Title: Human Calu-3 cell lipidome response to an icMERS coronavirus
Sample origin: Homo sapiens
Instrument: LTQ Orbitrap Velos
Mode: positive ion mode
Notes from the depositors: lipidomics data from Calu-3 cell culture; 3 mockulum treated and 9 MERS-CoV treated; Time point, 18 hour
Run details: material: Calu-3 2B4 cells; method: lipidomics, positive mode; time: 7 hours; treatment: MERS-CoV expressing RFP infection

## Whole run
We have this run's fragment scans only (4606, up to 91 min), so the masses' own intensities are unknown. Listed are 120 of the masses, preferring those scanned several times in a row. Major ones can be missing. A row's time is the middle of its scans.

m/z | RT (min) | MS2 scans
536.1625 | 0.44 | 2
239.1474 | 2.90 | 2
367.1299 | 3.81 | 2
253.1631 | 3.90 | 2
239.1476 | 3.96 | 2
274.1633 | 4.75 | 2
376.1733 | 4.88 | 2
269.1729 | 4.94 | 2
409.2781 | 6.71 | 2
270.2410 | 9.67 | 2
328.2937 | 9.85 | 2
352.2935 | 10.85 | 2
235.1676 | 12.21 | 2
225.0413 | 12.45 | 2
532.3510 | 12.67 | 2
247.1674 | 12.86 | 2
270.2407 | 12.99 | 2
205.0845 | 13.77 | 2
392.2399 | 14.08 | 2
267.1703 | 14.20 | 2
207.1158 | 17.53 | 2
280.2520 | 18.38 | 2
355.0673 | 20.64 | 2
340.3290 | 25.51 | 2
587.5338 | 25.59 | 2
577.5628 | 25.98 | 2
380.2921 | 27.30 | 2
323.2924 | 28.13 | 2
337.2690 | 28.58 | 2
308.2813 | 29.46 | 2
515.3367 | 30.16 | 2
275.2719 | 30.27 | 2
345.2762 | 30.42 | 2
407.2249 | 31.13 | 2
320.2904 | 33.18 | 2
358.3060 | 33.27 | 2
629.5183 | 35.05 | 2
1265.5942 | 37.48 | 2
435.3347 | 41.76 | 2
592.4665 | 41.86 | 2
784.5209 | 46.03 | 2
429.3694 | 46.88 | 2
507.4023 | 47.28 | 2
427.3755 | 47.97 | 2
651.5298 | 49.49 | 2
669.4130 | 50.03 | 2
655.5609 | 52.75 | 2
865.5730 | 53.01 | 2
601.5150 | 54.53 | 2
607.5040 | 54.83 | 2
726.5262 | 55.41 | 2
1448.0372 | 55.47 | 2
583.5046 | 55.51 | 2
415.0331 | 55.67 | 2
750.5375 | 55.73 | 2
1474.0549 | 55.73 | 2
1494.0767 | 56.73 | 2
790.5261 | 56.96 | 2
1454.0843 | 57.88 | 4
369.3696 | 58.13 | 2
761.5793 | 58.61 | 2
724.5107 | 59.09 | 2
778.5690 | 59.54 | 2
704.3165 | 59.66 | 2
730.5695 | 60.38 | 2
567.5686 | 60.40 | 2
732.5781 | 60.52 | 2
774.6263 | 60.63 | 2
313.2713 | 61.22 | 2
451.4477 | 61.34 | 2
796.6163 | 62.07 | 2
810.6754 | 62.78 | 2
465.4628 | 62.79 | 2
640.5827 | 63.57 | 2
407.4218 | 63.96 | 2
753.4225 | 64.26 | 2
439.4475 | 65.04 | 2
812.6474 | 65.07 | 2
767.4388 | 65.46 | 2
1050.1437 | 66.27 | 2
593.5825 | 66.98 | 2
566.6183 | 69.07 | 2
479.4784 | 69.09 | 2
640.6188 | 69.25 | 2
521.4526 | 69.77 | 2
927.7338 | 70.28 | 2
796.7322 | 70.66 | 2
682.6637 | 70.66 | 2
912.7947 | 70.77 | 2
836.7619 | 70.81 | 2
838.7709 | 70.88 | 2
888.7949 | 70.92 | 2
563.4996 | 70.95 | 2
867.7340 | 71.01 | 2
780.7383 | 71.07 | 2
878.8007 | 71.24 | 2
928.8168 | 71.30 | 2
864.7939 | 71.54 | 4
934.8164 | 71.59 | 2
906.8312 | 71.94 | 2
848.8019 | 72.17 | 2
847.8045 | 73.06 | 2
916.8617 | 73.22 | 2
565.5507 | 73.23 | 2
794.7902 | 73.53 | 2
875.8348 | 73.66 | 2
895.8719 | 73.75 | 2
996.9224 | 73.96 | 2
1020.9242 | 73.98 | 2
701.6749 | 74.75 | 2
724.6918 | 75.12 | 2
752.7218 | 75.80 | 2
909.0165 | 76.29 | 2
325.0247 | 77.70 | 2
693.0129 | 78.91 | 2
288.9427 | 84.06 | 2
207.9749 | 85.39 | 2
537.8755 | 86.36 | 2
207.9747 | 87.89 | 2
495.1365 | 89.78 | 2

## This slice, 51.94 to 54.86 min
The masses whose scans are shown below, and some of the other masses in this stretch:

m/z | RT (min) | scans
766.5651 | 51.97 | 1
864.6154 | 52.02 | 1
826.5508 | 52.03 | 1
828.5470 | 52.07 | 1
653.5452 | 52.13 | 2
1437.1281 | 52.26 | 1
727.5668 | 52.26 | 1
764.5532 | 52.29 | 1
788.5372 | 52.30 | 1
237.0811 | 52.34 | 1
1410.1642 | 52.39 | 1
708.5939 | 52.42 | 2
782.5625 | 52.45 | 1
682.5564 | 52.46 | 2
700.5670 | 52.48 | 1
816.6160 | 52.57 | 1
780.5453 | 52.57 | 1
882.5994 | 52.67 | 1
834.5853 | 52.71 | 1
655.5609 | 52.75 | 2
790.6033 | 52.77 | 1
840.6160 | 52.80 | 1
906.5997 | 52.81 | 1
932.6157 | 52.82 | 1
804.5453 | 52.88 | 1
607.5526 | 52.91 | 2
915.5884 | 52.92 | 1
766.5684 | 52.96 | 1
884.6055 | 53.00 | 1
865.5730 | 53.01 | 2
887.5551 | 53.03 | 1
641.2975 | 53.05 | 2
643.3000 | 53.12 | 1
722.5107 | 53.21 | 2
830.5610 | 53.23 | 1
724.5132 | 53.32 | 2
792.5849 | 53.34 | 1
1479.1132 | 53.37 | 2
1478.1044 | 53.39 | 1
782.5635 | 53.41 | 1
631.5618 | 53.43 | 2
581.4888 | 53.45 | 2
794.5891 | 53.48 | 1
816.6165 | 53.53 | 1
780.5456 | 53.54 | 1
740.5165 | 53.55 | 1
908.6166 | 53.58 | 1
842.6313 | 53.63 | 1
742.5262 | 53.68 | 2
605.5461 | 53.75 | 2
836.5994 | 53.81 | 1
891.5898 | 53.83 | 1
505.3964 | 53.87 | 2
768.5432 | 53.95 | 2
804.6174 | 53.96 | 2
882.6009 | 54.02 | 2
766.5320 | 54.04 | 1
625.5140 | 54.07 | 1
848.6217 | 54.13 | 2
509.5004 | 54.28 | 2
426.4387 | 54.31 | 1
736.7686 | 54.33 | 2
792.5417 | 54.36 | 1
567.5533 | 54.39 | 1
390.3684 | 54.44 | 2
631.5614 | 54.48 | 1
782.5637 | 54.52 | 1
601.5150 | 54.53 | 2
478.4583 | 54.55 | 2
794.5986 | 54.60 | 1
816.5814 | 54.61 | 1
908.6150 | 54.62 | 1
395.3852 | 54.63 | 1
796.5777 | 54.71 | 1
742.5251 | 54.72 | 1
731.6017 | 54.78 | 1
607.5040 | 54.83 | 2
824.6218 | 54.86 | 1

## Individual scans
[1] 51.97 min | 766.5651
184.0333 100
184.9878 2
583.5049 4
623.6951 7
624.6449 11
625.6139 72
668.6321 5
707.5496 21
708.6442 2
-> Best ion formula, uncertain: C44H81NO7P+. Much of the strong signal is not assigned to this ion.

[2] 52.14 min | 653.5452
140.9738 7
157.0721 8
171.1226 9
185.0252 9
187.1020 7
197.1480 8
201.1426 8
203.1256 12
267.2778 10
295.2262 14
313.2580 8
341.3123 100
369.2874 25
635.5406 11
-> Ion formula C43H73O4+; adduct and structure open. A better scan would help confirm this. Much of the strong signal is not assigned to this ion.

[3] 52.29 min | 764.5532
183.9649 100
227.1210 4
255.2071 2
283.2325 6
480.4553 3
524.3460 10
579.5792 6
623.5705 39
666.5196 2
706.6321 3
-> Best ion formula, uncertain: C44H79NO7P+. This ion alone may not settle the call.

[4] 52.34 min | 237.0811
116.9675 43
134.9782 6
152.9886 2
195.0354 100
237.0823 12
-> Reads as inorganic or metal-containing ion.

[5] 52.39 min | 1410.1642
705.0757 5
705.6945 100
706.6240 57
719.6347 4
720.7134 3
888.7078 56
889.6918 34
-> Best ion formula, uncertain: C78H163N4O12P2+. This ion alone may not settle the call. Much of the strong signal is not assigned to this ion.

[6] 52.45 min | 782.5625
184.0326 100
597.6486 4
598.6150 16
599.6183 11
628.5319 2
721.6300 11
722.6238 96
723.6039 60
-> Best ion formula, uncertain: C44H81NO8P+. A better scan would help confirm this.

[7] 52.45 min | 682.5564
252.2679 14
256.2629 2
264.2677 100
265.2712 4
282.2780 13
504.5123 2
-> Likely the lipid HexCer 34:1;O2 (C40H77NO8, [M+H-H2O]+).
Peaks: 252.2679 C17H34N+; 264.2677 C18H34N+; 282.2780 C18H36NO+

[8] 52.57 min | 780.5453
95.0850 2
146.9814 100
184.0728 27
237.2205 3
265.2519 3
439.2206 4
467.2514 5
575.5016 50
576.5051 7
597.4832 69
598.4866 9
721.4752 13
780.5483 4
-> C42H80NNaO8P+; most likely C42H80NO8P as [M+Na]+. No structure assigned. Likely class: Glycerophospholipids.
Peaks: 146.9814 C2H5NaO4P+; 439.2206 C21H37NaO6P+; 467.2514 C23H41NaO6P+; 575.5016 C37H67O4+; 721.4752 C39H71NaO8P+ (C3H9N lost); 780.5483 C42H80NNaO8P+ precursor

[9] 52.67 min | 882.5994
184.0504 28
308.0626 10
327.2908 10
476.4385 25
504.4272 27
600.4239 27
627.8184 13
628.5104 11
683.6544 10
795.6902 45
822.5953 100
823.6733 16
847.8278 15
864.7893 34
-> Best ion formula, uncertain: C45H89NO13P+. This ion alone may not settle the call.
Peaks: 184.0504 C12H8O2+•; 600.4239 C29H63NO9P+; 628.5104 C36H70NO7+; 683.6544 C43H87O5+

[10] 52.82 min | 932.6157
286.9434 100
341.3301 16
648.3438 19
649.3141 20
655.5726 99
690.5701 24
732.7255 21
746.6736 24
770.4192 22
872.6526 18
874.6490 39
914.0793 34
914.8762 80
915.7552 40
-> Best ion formula, uncertain: C49H91NO13P+.

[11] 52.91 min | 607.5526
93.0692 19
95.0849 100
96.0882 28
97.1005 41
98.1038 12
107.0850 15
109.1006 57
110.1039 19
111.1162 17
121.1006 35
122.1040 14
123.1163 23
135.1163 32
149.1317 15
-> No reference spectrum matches. Ranked ion formulas (unconfirmed): C41H71N2O+, score 0.27. Fragments with one fitting formula: 149.1317 C11H17+, 135.1163 C10H15+, 123.1163 C9H15+, 121.1006 C9H13+, 111.1162 C8H15+, 109.1006 C8H13+, 107.0850 C8H11+, 97.1005 C7H13+, 95.0849 C7H11+, 93.0692 C7H9+.

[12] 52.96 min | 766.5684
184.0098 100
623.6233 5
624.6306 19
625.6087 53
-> Best ion formula, uncertain: C44H81NO7P+. Much of the strong signal is not assigned to this ion.

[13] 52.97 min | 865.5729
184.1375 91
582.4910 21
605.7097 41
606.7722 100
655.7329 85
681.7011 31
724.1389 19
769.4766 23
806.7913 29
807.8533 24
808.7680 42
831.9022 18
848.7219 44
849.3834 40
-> Best ion formula, uncertain: C45H86O13P+. This ion alone may not settle the call. Much of the strong signal is not assigned to this ion.

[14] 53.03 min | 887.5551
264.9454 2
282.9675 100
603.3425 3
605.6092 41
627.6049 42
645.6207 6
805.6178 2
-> Likely the lipid PI 36:1 (C45H85O13P, [M+Na]+). A better scan would help confirm this.

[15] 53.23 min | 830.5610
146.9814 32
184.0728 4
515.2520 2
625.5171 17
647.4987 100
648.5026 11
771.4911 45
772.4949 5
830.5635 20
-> C46H82NNaO8P+; most likely C46H82NO8P as [M+Na]+. No structure assigned. Likely class: Glycerophospholipids.
Peaks: 146.9814 C2H5NaO4P+; 771.4911 C43H73NaO8P+ (C3H9N lost); 830.5635 C46H82NNaO8P+ precursor

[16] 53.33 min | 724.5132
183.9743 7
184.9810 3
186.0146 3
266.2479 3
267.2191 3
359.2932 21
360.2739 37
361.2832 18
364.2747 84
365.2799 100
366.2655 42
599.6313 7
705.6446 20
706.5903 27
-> Best ion formula, uncertain: C41H73NO7P+. The selected precursor is its M+2 isotope peak.

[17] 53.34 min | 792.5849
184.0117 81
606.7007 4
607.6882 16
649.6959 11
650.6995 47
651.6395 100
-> Best ion formula, uncertain: C46H83NO7P+. Much of the strong signal is not assigned to this ion.

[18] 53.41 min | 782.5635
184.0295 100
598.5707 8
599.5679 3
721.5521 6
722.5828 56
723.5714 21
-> Likely the lipid PC 36:4 (C44H80NO8P, [M+H]+).
Peaks: 721.5521 C43H78O6P+ (CH3NO2 lost)

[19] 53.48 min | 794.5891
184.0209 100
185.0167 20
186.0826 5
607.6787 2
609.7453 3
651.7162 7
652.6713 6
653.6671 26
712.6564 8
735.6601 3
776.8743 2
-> Best ion formula, uncertain: C42H85NO10P+. A better scan would help confirm this.

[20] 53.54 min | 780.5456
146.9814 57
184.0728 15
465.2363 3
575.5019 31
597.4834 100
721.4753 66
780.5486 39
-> C42H80NNaO8P+; most likely C42H80NO8P as [M+Na]+. No structure assigned. Likely class: Glycerophospholipids.
Peaks: 146.9814 C2H5NaO4P+; 575.5019 C37H67O4+; 721.4753 C39H71NaO8P+ (C3H9N lost); 780.5486 C42H80NNaO8P+ precursor

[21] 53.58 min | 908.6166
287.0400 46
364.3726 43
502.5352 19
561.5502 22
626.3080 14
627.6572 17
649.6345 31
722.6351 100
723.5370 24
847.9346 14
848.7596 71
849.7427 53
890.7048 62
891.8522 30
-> Best ion formula, uncertain: C47H91NO13P+.

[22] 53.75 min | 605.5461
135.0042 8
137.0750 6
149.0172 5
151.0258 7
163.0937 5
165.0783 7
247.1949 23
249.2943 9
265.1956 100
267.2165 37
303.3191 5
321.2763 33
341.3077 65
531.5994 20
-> Best ion formula, uncertain: C39H73O4+.

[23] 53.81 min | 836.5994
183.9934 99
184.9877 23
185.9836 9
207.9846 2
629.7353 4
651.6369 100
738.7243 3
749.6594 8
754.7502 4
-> Best ion formula, uncertain: C48H85NO8P+. The selected precursor is its M+2 isotope peak.

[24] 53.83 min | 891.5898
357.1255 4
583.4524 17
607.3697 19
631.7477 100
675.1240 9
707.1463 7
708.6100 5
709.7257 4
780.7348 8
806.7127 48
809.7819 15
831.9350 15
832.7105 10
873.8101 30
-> Best ion formula, uncertain: C47H88O13P+. This ion alone may not settle the call. Much of the strong signal is not assigned to this ion.

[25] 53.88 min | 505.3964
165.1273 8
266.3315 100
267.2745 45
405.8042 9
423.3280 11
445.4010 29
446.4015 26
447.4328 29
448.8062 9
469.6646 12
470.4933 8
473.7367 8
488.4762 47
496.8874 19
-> Best ion formula, uncertain: C30H53N2O4+. A better scan would help confirm this.

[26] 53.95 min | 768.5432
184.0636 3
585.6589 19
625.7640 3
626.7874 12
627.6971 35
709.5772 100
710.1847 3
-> Best ion formula, uncertain: C41H80NNaO8P+. A better scan would help confirm this.

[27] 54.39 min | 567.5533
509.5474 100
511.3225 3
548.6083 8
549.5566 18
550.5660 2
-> Reads as inorganic or metal-containing ion. A better scan would help confirm this.

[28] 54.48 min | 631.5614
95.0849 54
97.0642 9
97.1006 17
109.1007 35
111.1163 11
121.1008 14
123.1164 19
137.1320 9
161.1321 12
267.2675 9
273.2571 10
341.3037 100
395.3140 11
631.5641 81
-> C41H75O4+; most likely C41H76O5 as [M+H-H2O]+. No structure assigned. Likely class: Glycerolipids.
Peaks: 95.0849 C7H11+; 97.0642 C6H9O+; 97.1006 C7H13+; 109.1007 C8H13+; 111.1163 C8H15+; 121.1008 C9H13+; 123.1164 C9H15+; 137.1320 C10H17+; 161.1321 C12H17+; 267.2675 C18H35O+; 273.2571 C20H33+; 341.3037 C21H41O3+; 395.3140 C24H43O4+; 631.5641 C41H75O4+ precursor

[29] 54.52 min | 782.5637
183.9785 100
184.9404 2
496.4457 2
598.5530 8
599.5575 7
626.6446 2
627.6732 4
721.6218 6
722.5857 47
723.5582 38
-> Likely the lipid PC 36:4 (C44H80NO8P, [M+H]+). A better scan would help confirm this.
Peaks: 598.5530 C40H72NO2+; 599.5575 C37H75O5+

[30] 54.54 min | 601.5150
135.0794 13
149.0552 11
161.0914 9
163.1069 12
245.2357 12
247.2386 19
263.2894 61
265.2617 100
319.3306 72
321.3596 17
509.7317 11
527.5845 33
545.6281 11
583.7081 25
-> Best ion formula, uncertain: C39H69O4+. A better scan would help confirm this. Much of the strong signal is not assigned to this ion.

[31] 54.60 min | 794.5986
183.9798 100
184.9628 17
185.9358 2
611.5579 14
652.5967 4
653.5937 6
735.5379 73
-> C46H85NO7P+; most likely C46H84NO7P as [M+H]+. No structure assigned. Likely class: Glycerophospholipids. A better scan would help confirm this.

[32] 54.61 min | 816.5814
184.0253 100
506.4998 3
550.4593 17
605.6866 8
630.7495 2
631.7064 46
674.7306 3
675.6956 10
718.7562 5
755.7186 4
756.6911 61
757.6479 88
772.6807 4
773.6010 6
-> Appears at about the same time as scan 31, and together they fit one molecule, C46H84NO7P, as [M+H]+ there and [M+Na]+ here. That would make the ion C46H84NNaO7P+.

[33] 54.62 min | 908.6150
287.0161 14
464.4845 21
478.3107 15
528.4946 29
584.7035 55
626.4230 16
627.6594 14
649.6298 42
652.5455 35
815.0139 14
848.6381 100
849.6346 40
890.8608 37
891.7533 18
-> Best ion formula, uncertain: C47H91NO13P+. A better scan would help confirm this.

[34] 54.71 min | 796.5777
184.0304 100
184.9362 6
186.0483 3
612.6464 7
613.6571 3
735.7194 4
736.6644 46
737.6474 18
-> Best ion formula, uncertain: C45H83NO8P+.

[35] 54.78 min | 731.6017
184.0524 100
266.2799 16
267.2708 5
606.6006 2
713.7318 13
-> Best ion formula, uncertain: C41H84N2O6P+. A better scan would help confirm this.

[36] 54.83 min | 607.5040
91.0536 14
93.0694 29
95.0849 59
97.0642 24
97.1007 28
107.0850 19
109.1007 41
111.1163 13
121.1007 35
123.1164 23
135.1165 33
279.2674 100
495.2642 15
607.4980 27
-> Best ion formula, uncertain: C41H67O3+.
Peaks: 91.0536 C7H7+; 93.0694 C7H9+; 95.0849 C7H11+; 97.0642 C6H9O+; 97.1007 C7H13+; 107.0850 C8H11+; 109.1007 C8H13+; 111.1163 C8H15+; 121.1007 C9H13+; 123.1164 C9H15+; 135.1165 C10H15+; 279.2674 C19H35O+

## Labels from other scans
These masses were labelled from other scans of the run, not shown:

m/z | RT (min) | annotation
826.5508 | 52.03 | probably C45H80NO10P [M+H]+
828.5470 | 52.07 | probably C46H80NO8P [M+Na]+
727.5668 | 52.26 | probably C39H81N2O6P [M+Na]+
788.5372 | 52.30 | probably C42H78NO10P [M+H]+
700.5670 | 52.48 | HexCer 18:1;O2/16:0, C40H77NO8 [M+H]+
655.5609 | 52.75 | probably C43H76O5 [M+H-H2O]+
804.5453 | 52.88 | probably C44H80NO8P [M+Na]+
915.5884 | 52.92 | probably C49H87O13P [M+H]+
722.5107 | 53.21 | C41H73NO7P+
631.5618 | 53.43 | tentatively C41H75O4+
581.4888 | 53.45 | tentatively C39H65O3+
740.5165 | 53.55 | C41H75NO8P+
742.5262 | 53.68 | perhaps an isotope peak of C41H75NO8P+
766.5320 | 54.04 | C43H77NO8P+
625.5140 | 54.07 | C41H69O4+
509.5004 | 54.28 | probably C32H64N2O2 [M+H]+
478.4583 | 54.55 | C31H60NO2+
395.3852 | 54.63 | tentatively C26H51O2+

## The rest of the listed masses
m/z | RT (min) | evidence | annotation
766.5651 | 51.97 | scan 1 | tentatively C44H81NO7P+ (the spectrum may be mixed)
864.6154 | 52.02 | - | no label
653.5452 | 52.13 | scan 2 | probably C43H73O4+ (the spectrum may be mixed)
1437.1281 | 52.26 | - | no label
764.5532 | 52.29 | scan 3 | tentatively C44H79NO7P+
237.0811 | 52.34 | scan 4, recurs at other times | probably an inorganic or metal-containing ion (perhaps background, or a peak's tail)
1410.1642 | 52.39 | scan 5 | tentatively C78H163N4O12P2+ (the spectrum may be mixed)
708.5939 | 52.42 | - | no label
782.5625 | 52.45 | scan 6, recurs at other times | tentatively C44H81NO8P+ (perhaps background, or a peak's tail)
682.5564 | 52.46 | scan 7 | likely HexCer 34:1;O2, C40H77NO8 [M+H-H2O]+
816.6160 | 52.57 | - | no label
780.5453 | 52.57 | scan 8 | probably C42H80NO8P [M+Na]+
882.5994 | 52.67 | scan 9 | tentatively C45H89NO13P+
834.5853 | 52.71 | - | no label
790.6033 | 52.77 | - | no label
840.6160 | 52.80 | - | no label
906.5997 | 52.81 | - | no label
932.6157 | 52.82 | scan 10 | tentatively C49H91NO13P+
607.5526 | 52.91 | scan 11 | no label
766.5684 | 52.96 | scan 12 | tentatively C44H81NO7P+ (the spectrum may be mixed)
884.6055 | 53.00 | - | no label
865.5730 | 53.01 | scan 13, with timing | probably [M+H]+ of the molecule that gives 887.5551 (likely PI 36:1)
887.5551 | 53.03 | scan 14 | likely PI 36:1, C45H85O13P [M+Na]+
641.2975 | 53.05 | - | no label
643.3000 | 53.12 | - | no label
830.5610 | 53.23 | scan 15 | probably C46H82NO8P [M+Na]+
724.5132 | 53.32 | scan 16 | perhaps an isotope peak of C41H73NO7P+
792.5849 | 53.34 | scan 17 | tentatively C46H83NO7P+ (the spectrum may be mixed)
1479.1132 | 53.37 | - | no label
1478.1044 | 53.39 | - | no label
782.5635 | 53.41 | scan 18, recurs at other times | likely PC 36:4, C44H80NO8P [M+H]+ (perhaps background, or a peak's tail)
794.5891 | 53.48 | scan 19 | tentatively C42H85NO10P+
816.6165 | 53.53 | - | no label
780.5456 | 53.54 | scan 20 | probably C42H80NO8P [M+Na]+
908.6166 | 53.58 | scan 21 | tentatively C47H91NO13P+
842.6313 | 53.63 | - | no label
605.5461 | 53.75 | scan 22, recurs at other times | tentatively C39H73O4+ (perhaps background, or a peak's tail)
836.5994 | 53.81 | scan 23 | perhaps an isotope peak of C48H85NO8P+
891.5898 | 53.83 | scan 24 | tentatively C47H88O13P+ (the spectrum may be mixed)
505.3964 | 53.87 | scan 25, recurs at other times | tentatively C30H53N2O4+ (perhaps background, or a peak's tail)
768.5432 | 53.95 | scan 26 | tentatively C41H80NNaO8P+
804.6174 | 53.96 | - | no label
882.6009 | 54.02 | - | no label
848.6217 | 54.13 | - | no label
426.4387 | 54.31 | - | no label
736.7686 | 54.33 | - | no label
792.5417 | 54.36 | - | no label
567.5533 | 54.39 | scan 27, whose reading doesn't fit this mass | no label
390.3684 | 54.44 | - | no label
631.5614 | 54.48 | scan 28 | probably C41H76O5 [M+H-H2O]+
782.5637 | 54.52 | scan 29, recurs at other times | likely PC 36:4, C44H80NO8P [M+H]+ (perhaps background, or a peak's tail)
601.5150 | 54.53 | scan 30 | tentatively C39H69O4+ (the spectrum may be mixed)
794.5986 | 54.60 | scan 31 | probably C46H84NO7P [M+H]+
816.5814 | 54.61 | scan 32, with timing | probably [M+Na]+ of the molecule that gives 794.5986 (C46H84NO7P)
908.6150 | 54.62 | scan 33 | tentatively C47H91NO13P+
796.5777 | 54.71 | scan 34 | tentatively C45H83NO8P+
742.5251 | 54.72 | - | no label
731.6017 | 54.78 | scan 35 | tentatively C41H84N2O6P+
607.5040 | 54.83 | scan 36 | tentatively C41H67O3+
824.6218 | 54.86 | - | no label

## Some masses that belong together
- At 53.03 min, 2 masses probably come from one molecule, likely PI 36:1 (C45H85O13P): 887.5551 [M+Na]+ and 865.5730 [M+H]+.
- At 54.60 min, 2 masses probably come from one molecule, C46H84NO7P: 794.5986 [M+H]+ and 816.5814 [M+Na]+.